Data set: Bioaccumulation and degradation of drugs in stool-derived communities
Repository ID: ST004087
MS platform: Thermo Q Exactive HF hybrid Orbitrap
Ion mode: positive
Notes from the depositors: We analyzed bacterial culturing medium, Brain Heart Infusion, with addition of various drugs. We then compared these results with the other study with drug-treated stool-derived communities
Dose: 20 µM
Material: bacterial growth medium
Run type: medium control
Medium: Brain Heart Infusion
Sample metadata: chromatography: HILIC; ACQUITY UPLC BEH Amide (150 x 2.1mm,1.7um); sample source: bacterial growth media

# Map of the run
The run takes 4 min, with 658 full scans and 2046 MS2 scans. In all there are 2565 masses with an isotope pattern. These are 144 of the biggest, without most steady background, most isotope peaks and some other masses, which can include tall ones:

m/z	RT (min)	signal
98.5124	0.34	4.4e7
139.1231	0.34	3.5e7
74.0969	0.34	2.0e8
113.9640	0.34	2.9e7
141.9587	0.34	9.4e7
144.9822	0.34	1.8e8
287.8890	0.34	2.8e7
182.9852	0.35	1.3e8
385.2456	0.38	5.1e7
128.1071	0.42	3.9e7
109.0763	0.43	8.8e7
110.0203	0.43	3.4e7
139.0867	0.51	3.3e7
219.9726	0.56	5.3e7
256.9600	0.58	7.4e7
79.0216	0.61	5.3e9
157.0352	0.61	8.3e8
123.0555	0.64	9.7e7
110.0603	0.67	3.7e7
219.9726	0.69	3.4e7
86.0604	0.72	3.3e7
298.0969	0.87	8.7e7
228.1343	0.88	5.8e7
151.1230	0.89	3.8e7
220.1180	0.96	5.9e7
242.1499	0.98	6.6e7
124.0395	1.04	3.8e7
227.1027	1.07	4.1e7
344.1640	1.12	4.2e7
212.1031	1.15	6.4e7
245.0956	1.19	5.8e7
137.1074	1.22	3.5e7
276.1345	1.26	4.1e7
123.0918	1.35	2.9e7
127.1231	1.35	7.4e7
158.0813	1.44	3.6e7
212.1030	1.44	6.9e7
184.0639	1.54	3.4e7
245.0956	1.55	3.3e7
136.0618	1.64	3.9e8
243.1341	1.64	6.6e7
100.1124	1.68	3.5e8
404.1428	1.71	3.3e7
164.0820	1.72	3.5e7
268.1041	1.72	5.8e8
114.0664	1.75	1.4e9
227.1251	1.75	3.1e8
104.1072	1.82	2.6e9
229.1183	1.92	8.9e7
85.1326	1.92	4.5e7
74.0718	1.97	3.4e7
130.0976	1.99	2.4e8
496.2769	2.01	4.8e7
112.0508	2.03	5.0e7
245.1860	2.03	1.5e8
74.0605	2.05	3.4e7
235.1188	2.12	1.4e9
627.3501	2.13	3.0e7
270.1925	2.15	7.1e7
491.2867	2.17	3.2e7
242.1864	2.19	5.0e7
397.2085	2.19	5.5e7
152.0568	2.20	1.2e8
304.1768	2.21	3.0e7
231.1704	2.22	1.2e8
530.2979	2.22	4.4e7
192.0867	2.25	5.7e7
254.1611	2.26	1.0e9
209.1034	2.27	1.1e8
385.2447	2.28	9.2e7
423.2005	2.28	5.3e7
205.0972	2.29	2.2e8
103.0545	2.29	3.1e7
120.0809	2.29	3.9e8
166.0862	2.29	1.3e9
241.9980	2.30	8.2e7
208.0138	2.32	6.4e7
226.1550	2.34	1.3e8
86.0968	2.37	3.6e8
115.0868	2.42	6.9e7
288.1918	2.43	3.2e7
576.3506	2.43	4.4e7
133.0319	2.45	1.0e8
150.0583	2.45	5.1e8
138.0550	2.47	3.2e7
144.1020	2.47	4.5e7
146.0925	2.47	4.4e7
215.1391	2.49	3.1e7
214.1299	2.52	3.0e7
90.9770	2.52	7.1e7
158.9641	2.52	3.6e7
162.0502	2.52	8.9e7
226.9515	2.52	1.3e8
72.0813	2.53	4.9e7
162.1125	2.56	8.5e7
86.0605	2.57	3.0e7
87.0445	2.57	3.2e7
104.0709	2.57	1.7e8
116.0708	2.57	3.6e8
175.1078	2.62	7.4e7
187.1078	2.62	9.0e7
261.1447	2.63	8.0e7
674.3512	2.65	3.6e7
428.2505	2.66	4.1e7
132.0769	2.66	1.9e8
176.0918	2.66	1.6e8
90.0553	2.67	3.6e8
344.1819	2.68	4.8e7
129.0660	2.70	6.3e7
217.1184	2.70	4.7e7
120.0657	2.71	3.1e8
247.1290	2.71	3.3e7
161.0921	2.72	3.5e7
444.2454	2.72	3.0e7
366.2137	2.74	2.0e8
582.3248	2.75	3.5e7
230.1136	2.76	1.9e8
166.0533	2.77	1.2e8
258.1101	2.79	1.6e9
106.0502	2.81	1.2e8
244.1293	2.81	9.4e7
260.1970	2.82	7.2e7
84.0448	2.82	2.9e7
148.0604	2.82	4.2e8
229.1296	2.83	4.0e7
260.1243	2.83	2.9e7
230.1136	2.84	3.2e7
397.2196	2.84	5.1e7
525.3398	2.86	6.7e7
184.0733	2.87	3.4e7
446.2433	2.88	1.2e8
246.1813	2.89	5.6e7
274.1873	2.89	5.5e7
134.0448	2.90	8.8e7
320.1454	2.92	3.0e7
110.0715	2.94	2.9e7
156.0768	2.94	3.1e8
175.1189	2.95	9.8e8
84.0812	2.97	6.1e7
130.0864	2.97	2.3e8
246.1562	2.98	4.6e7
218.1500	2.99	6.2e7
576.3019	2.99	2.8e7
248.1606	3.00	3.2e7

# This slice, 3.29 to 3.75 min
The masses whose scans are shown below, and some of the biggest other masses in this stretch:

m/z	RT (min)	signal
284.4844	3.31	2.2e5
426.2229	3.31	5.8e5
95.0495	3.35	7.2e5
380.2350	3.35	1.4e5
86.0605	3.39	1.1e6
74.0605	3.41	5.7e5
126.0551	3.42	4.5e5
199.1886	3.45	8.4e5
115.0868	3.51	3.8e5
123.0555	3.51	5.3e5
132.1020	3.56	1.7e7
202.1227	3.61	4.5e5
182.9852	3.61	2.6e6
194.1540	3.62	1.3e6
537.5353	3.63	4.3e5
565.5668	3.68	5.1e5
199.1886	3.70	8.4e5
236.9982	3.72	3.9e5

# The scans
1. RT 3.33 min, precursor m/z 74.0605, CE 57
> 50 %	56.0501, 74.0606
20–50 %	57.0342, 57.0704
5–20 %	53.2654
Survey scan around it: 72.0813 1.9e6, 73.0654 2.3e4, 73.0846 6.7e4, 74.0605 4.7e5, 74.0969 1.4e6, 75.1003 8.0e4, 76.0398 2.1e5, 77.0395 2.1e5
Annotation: Tentative composition C3H8NO+. Confidence 0.89. The spectrum may be mixed.
Peaks: 74.0606 = C3H8NO+ (precursor); 57.0342 = C3H5O+ (loss of NH3); 56.0501 = C3H6N+ (loss of H2O)
Candidates for C3H7NO [M+H]+, with the chance of each: 2-aminoprop-2-en-1-ol, C=C(N)CO, p=15%; N-Methylacetamide, CNC(C)=O, p=11%; Propanamide, CCC(N)=O, p=9%; 3-aminoprop-2-en-1-ol, NC=CCO, p=8%; Aminoacetone, CC(=O)CN, p=7%; something else, p=50%

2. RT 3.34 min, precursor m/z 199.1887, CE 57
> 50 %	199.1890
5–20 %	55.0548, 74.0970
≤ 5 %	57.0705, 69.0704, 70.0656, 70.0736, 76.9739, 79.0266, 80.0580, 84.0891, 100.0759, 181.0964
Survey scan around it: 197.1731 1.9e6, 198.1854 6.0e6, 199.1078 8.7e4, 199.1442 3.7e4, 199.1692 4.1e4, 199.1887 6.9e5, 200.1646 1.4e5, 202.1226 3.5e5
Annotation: [M+H]+ of C12H23NO, probably Azacyclotridecan-2-one, O=C1CCCCCCCCCCCN1. What was isolated is the M+1 isotope of that ion. Confidence 0.72.

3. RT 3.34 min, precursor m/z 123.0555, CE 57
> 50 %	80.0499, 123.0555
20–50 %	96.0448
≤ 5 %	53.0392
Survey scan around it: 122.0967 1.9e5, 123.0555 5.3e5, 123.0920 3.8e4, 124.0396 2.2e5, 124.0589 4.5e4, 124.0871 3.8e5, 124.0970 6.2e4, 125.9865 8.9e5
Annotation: [M+H]+ of C6H6N2O, probably Nicotinamide, NC(=O)c1cccnc1. Confidence 0.89. Likely class: Pyridines and derivatives.
Peaks: 123.0555 = C6H7N2O+ (precursor); 96.0448 = C5H6NO+ (loss of HCN); 80.0499 = C5H6N+ (loss of HNCO); 53.0392 = C4H5+ (loss of C2H2N2O)
Candidates for C6H6N2O [M+H]+, with the chance of each: Nicotinamide, NC(=O)c1cccnc1, p=89%; Isonicotinamide, NC(=O)c1ccncc1, p=4%; something else, p=7%

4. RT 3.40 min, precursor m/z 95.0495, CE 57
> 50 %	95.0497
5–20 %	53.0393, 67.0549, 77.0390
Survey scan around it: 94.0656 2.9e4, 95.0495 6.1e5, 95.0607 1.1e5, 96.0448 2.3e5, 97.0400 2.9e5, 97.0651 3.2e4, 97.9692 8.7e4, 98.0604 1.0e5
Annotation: [M+H]+ of C6H6O, probably Phenol, Oc1ccccc1. Confidence 0.73.
Peaks: 95.0497 = C6H7O+ (precursor); 77.0390 = C6H5+ phenyl; 67.0549 = C5H7+ (loss of CO); 53.0393 = C4H5+ (loss of C2H2O)
Candidates for C6H6O [M+H]+, with the chance of each: Phenol, Oc1ccccc1, p=73%; something else, p=27%

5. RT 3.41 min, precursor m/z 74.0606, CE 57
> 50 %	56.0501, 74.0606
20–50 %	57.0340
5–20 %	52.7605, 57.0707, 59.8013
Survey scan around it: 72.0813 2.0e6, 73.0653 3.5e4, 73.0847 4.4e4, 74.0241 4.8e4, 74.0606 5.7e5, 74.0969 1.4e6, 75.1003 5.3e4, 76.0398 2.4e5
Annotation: Tentative composition C3H8NO+. Confidence 0.89. The spectrum may be mixed.
Peaks: 74.0606 = C3H8NO+ (precursor); 57.0340 = C3H5O+ (loss of NH3); 56.0501 = C3H6N+ (loss of H2O)
Candidates for C3H7NO [M+H]+, with the chance of each: 2-aminoprop-2-en-1-ol, C=C(N)CO, p=15%; N-Methylacetamide, CNC(C)=O, p=11%; Propanamide, CCC(N)=O, p=9%; 3-aminoprop-2-en-1-ol, NC=CCO, p=8%; Aminoacetone, CC(=O)CN, p=7%; something else, p=50%

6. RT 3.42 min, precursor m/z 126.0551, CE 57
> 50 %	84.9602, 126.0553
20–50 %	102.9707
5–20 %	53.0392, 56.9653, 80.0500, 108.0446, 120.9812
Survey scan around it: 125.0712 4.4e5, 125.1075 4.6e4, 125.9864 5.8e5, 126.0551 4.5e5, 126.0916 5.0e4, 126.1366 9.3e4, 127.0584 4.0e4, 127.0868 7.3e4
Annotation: The ion is C6H8NO2+. Some main peaks are unassigned, so the spectrum may be mixed. The spectrum may be mixed.

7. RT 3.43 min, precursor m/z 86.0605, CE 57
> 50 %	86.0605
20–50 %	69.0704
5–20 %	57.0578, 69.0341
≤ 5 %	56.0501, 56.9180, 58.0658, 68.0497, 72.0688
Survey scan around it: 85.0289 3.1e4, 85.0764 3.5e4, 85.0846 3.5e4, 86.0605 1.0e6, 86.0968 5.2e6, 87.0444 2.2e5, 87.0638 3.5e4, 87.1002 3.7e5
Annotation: Likely formula C4H7NO ([M+H]+, ion C4H8NO+). Confidence 0.95. The spectrum may be mixed.
Peaks: 86.0605 = C4H8NO+ (precursor); 69.0341 = C4H5O+ (loss of NH3); 68.0497 = C4H6N+ (loss of H2O); 58.0658 = C3H8N+ (loss of CO); 56.0501 = C3H6N+ (loss of CH2O)
Candidates, with the chance of each: 2-Pyrrolidinone, OC1=NCCC1 as [M+H]+, p=12%; gamma-Aminobutyric acid, NCCCC(=O)O as [M+H-H2O]+, p=4%; something else, p=84%

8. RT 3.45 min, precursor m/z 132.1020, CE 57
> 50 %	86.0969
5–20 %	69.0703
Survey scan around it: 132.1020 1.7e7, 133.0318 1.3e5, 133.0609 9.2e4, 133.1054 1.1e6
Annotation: [M+H]+ of C6H13NO2; a weak lead is Isoleucine, CCC(C)C(N)C(=O)O or something close to it. Confidence 0.53. Likely class: Carboxylic acids and derivatives.
Peaks: 86.0969 = C5H12N+ (loss of CH2O2); 69.0703 = C5H9+ (loss of CH5NO2)

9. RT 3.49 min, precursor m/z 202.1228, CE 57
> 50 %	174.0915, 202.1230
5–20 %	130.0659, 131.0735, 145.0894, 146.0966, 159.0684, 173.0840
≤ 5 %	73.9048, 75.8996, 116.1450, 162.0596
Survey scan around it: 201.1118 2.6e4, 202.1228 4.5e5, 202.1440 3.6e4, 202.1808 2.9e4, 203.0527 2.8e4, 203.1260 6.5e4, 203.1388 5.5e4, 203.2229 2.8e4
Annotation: Tentatively 6-ethoxy-2,4-dimethylquinoline, CCOc1ccc2nc(C)cc(C)c2c1 (C13H15NO, [M+H]+). Confidence 0.66.
Peaks: 202.1230 = C13H16NO+ (precursor); 174.0915 = C11H12NO+ (loss of C2H4); 159.0684 = C10H9NO+•; 146.0966 = C10H12N+ (loss of C3H4O); 131.0735 = C9H9N+•; 130.0659 = C9H8N+ (loss of C4H8O)
Candidates for C13H15NO [M+H]+, with the chance of each: 6-ethoxy-2,4-dimethylquinoline, CCOc1ccc2nc(C)cc(C)c2c1, p=66%; something else, p=34%

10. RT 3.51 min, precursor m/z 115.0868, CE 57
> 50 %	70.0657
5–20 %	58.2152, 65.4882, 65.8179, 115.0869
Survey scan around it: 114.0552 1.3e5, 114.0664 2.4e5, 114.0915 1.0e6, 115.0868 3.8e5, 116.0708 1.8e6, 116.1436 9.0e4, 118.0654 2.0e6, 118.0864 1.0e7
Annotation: Likely formula C5H10N2O ([M+H]+, ion C5H11N2O+). Confidence 0.83. Likely class: Carboxylic acids and derivatives. A better scan would help confirm this.
Peaks: 115.0869 = C5H11N2O+ (precursor); 70.0657 = C4H8N+ (loss of CH3NO)
Candidates, with the chance of each: 3-aminopiperidin-2-one, NC1CCCNC1=O as [M+H]+, p=33%; prolinamide, NC(=O)C1CCCN1 as [M+H]+, p=5%; Ornithine, NCCCC(N)C(=O)O as [M+H-H2O]+, p=5%; something else, p=57%

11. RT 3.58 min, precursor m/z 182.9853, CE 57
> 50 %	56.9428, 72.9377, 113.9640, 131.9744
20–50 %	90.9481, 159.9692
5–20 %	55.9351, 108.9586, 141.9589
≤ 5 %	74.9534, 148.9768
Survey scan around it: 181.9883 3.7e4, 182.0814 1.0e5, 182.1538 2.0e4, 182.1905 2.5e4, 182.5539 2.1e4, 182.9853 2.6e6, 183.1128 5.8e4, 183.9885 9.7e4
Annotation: Likely inorganic or metal-containing ion. Confidence 0.80.

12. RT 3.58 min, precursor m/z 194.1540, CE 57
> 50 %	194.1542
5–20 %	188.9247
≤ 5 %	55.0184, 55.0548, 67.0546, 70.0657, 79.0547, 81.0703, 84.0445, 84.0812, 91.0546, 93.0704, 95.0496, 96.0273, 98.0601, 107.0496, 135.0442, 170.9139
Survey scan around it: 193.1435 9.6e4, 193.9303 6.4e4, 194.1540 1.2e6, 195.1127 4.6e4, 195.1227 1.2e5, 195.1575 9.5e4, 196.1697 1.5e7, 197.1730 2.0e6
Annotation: The ion is C12H20NO+. Confidence 0.99.
Peaks: 194.1542 = C12H20NO+ (precursor); 107.0496 = C7H7O+ (loss of C5H13N); 98.0601 = C5H8NO+ (loss of C7H12); 95.0496 = C6H7O+ (loss of C6H13N); 93.0704 = C7H9+ (loss of C5H11NO); 91.0546 = C7H7+ (loss of C5H13NO); 84.0812 = C5H10N+ (loss of C7H10O); 84.0445 = C4H6NO+ (loss of C8H14); 81.0703 = C6H9+ (loss of C6H11NO); 79.0547 = C6H7+ (loss of C6H13NO); 70.0657 = C4H8N+ (loss of C8H12O); 67.0546 = C5H7+ (loss of C7H13NO); 55.0548 = C4H7+ (loss of C8H13NO); 55.0184 = C3H3O+ (loss of C9H17N)

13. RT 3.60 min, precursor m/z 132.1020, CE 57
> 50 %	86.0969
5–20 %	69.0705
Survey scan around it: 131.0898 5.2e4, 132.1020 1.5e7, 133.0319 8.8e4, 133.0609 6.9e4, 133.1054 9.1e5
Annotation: [M+H]+ of C6H13NO2; a weak lead is Isoleucine, CCC(C)C(N)C(=O)O or something close to it. Confidence 0.53. Likely class: Carboxylic acids and derivatives.
Peaks: 86.0969 = C5H12N+ (loss of CH2O2); 69.0705 = C5H9+ (loss of CH5NO2)

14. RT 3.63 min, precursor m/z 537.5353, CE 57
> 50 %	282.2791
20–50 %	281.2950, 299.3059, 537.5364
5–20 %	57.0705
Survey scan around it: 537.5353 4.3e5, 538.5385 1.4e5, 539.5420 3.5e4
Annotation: Likely N-[2-(hexadecanoylamino)ethyl]hexadecanamide, CCCCCCCCCCCCCCCC(=O)NCCNC(=O)CCCCCCCCCCCCCCC or a close isomer (C34H68N2O2, [M+H]+). Confidence 0.73. Likely class: Fatty Acyls.
Peaks: 537.5364 = C34H69N2O2+ (precursor); 299.3059 = C18H39N2O+; 282.2791 = C18H36NO+; 281.2950 = C18H37N2+; 57.0705 = C4H9+

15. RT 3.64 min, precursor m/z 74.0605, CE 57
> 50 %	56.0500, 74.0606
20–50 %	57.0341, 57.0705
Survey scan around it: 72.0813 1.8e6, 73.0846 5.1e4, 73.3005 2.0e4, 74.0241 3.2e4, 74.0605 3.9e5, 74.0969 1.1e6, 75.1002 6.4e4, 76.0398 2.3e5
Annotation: Tentative composition C3H8NO+. Confidence 0.89. The spectrum may be mixed.
Peaks: 74.0606 = C3H8NO+ (precursor); 57.0341 = C3H5O+ (loss of NH3); 56.0500 = C3H6N+ (loss of H2O)
Candidates for C3H7NO [M+H]+, with the chance of each: 2-aminoprop-2-en-1-ol, C=C(N)CO, p=15%; N-Methylacetamide, CNC(C)=O, p=11%; Propanamide, CCC(N)=O, p=9%; 3-aminoprop-2-en-1-ol, NC=CCO, p=8%; Aminoacetone, CC(=O)CN, p=7%; something else, p=50%

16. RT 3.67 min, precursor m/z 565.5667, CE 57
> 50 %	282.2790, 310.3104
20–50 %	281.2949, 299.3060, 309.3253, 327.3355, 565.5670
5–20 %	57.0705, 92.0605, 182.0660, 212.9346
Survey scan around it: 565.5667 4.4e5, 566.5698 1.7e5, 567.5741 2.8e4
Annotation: Likely N-[2-(hexadecanoylamino)ethyl]octadecanamide, CCCCCCCCCCCCCCCCCC(=O)NCCNC(=O)CCCCCCCCCCCCCCC or a close isomer (C36H72N2O2, [M+H]+). Confidence 0.73. Likely class: Fatty Acyls.
Peaks: 565.5670 = C36H73N2O2+ (precursor); 310.3104 = C20H40NO+; 299.3060 = C18H39N2O+; 282.2790 = C18H36NO+; 57.0705 = C4H9+

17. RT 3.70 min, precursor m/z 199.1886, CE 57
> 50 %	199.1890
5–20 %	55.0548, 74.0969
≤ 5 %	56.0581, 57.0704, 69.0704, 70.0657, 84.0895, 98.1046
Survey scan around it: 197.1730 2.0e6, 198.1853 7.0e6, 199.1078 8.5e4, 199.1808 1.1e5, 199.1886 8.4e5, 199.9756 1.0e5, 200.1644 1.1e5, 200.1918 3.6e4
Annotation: [M+H]+ of C12H23NO, probably Azacyclotridecan-2-one, O=C1CCCCCCCCCCCN1. What was isolated is the M+1 isotope of that ion. Confidence 0.72.

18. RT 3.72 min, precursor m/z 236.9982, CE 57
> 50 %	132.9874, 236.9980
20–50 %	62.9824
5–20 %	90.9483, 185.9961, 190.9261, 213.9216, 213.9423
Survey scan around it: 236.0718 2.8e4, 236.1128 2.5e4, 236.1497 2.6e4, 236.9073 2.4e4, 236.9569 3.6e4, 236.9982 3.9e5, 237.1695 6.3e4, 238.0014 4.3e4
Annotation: Likely inorganic or metal-containing ion. Confidence 0.80.

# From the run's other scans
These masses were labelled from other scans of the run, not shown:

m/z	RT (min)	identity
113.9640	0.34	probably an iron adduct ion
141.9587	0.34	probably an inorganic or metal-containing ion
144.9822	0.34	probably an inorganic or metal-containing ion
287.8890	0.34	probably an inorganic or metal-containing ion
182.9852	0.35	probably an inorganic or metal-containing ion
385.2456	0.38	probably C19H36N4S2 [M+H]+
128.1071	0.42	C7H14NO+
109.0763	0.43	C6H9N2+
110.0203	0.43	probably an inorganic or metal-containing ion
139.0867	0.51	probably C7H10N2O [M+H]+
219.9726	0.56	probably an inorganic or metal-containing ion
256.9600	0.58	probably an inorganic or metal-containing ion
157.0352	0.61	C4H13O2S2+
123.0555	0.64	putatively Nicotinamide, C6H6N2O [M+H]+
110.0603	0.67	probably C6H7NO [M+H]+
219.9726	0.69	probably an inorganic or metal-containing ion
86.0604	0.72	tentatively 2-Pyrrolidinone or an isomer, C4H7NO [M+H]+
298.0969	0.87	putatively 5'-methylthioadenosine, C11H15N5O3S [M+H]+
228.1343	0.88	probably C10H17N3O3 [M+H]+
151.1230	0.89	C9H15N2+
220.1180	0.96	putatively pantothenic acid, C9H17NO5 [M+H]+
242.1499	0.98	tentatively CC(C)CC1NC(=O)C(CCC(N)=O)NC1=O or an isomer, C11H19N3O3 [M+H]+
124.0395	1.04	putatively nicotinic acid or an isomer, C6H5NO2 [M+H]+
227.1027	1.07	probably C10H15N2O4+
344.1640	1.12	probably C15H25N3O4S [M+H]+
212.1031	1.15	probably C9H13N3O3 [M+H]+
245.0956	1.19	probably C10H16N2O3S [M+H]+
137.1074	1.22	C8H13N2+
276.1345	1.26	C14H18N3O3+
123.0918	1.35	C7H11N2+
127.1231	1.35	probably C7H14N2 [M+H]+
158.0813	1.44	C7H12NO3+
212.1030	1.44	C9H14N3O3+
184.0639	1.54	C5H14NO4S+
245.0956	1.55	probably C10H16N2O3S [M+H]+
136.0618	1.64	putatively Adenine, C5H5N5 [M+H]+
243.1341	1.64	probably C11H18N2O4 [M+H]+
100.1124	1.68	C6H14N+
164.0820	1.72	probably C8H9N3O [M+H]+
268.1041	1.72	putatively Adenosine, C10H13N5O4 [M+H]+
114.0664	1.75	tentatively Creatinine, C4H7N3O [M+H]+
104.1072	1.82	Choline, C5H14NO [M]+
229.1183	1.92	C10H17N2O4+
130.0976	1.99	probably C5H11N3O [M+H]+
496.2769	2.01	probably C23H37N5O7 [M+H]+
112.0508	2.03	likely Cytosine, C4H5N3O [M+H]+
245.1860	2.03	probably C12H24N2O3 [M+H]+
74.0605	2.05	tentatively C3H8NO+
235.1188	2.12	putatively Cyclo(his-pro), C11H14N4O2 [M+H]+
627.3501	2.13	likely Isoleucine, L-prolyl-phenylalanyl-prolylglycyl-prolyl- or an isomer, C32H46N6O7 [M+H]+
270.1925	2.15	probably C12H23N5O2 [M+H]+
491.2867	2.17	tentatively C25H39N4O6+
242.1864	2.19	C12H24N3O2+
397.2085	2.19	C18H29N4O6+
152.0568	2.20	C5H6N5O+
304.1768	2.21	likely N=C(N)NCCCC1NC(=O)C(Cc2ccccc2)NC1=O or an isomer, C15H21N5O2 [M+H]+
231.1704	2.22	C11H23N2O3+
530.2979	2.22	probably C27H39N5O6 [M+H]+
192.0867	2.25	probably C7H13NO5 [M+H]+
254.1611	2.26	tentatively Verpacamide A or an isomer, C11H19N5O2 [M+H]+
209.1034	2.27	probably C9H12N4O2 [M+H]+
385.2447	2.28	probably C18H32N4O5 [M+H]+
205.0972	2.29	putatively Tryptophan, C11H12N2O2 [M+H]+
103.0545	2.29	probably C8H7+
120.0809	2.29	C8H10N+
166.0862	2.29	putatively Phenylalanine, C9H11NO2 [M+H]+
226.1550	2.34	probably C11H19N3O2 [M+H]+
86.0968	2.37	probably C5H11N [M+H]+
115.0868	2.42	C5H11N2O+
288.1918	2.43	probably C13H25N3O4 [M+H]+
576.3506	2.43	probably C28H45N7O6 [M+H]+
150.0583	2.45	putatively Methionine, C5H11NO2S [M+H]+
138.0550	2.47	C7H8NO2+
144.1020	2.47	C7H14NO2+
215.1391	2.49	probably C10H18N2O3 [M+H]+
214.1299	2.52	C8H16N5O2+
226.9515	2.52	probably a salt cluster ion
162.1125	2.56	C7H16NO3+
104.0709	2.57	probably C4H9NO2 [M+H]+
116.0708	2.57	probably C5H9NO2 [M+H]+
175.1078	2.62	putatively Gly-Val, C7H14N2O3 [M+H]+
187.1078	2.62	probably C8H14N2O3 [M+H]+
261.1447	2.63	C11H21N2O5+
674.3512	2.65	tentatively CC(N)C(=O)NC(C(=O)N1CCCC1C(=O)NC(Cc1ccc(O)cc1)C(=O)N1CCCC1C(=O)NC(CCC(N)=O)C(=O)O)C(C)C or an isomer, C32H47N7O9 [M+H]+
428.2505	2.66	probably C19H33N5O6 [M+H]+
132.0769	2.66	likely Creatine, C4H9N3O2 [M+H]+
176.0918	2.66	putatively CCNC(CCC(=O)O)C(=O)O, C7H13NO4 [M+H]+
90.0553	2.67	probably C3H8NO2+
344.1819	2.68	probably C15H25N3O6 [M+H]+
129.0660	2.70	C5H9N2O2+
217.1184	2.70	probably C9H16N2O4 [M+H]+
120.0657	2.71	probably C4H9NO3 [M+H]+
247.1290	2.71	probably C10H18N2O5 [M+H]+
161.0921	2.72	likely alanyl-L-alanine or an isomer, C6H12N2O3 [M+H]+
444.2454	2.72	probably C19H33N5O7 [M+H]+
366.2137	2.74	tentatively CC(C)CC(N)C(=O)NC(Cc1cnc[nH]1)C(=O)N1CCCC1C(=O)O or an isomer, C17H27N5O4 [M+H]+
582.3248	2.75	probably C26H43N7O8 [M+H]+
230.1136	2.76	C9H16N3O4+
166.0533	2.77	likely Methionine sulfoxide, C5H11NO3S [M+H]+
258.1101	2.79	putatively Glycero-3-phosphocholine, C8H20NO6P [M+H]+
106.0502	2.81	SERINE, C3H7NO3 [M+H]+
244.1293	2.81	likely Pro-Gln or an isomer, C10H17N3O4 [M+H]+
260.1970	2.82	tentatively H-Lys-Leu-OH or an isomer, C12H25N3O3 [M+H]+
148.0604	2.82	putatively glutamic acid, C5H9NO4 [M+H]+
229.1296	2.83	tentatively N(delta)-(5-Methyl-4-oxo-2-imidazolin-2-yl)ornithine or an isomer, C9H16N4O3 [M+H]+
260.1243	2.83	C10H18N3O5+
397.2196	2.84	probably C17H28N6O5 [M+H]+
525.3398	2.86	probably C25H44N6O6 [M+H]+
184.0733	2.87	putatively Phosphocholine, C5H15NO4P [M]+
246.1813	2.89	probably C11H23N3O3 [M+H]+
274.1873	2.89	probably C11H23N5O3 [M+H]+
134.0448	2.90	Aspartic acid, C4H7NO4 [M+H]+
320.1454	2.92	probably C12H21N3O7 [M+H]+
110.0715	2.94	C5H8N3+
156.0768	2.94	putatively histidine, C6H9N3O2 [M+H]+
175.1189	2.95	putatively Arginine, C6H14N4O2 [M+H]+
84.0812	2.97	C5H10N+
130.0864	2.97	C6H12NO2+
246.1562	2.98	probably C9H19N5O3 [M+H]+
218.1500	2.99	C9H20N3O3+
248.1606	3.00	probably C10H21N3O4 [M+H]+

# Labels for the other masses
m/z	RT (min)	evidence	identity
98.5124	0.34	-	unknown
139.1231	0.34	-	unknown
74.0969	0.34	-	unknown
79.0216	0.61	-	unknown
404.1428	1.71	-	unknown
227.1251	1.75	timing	probably [2M+H]+ of the molecule that gives 114.0664 (tentatively Creatinine)
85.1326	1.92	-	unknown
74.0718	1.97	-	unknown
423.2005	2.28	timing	probably [M+K]+ of the molecule that gives 385.2447 (C18H32N4O5)
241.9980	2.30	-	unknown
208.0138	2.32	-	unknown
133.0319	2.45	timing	probably [M+H-NH3]+ of the molecule that gives 150.0583 (putatively Methionine)
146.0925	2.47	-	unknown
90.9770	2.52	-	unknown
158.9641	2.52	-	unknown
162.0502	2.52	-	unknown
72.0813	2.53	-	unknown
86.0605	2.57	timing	probably [M+H-H2O]+ of the molecule that gives 104.0709 (C4H9NO2)
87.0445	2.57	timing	probably [M+H-NH3]+ of the molecule that gives 104.0709 (C4H9NO2)
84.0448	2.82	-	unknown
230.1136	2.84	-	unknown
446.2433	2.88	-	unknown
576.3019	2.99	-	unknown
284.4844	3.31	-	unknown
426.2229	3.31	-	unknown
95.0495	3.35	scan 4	likely Phenol, C6H6O [M+H]+
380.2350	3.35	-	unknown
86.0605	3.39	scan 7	probably C4H7NO [M+H]+ (the spectrum may be mixed)
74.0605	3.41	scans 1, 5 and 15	tentatively C3H8NO+ (the spectrum may be mixed)
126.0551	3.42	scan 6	probably C6H8NO2+ (the spectrum may be mixed)
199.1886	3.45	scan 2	perhaps an isotope peak of C12H24NO+
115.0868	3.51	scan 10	probably C5H10N2O [M+H]+
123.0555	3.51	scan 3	likely Nicotinamide, C6H6N2O [M+H]+
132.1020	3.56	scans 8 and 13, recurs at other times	tentatively Isoleucine or an isomer, C6H13NO2 [M+H]+ (perhaps background, or a peak's tail)
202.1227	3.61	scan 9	tentatively 6-ethoxy-2,4-dimethylquinoline, C13H15NO [M+H]+
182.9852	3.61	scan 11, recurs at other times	probably an inorganic or metal-containing ion (perhaps background, or a peak's tail)
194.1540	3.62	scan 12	C12H20NO+
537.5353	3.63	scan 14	likely N-[2-(hexadecanoylamino)ethyl]hexadecanamide or an isomer, C34H68N2O2 [M+H]+, usually a lab contaminant
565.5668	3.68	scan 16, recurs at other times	likely N-[2-(hexadecanoylamino)ethyl]octadecanamide or an isomer, C36H72N2O2 [M+H]+, usually a lab contaminant (perhaps background, or a peak's tail)
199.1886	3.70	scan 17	perhaps an isotope peak of C12H24NO+
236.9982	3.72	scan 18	probably an inorganic or metal-containing ion

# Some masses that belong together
- At 1.75 min, 2 masses probably come from one molecule, tentatively Creatinine (C4H7N3O): 114.0664 [M+H]+ and 227.1251 [2M+H]+.
- At 2.28 min, 2 masses probably come from one molecule, C18H32N4O5: 385.2447 [M+H]+ and 423.2005 [M+K]+.
- At 2.45 min, 2 masses probably come from one molecule, putatively Methionine (C5H11NO2S): 150.0583 [M+H]+ and 133.0319 [M+H-NH3]+.
- At 2.57 min, 3 masses probably come from one molecule, C4H9NO2: 104.0709 [M+H]+, 86.0605 [M+H-H2O]+ and 87.0445 [M+H-NH3]+.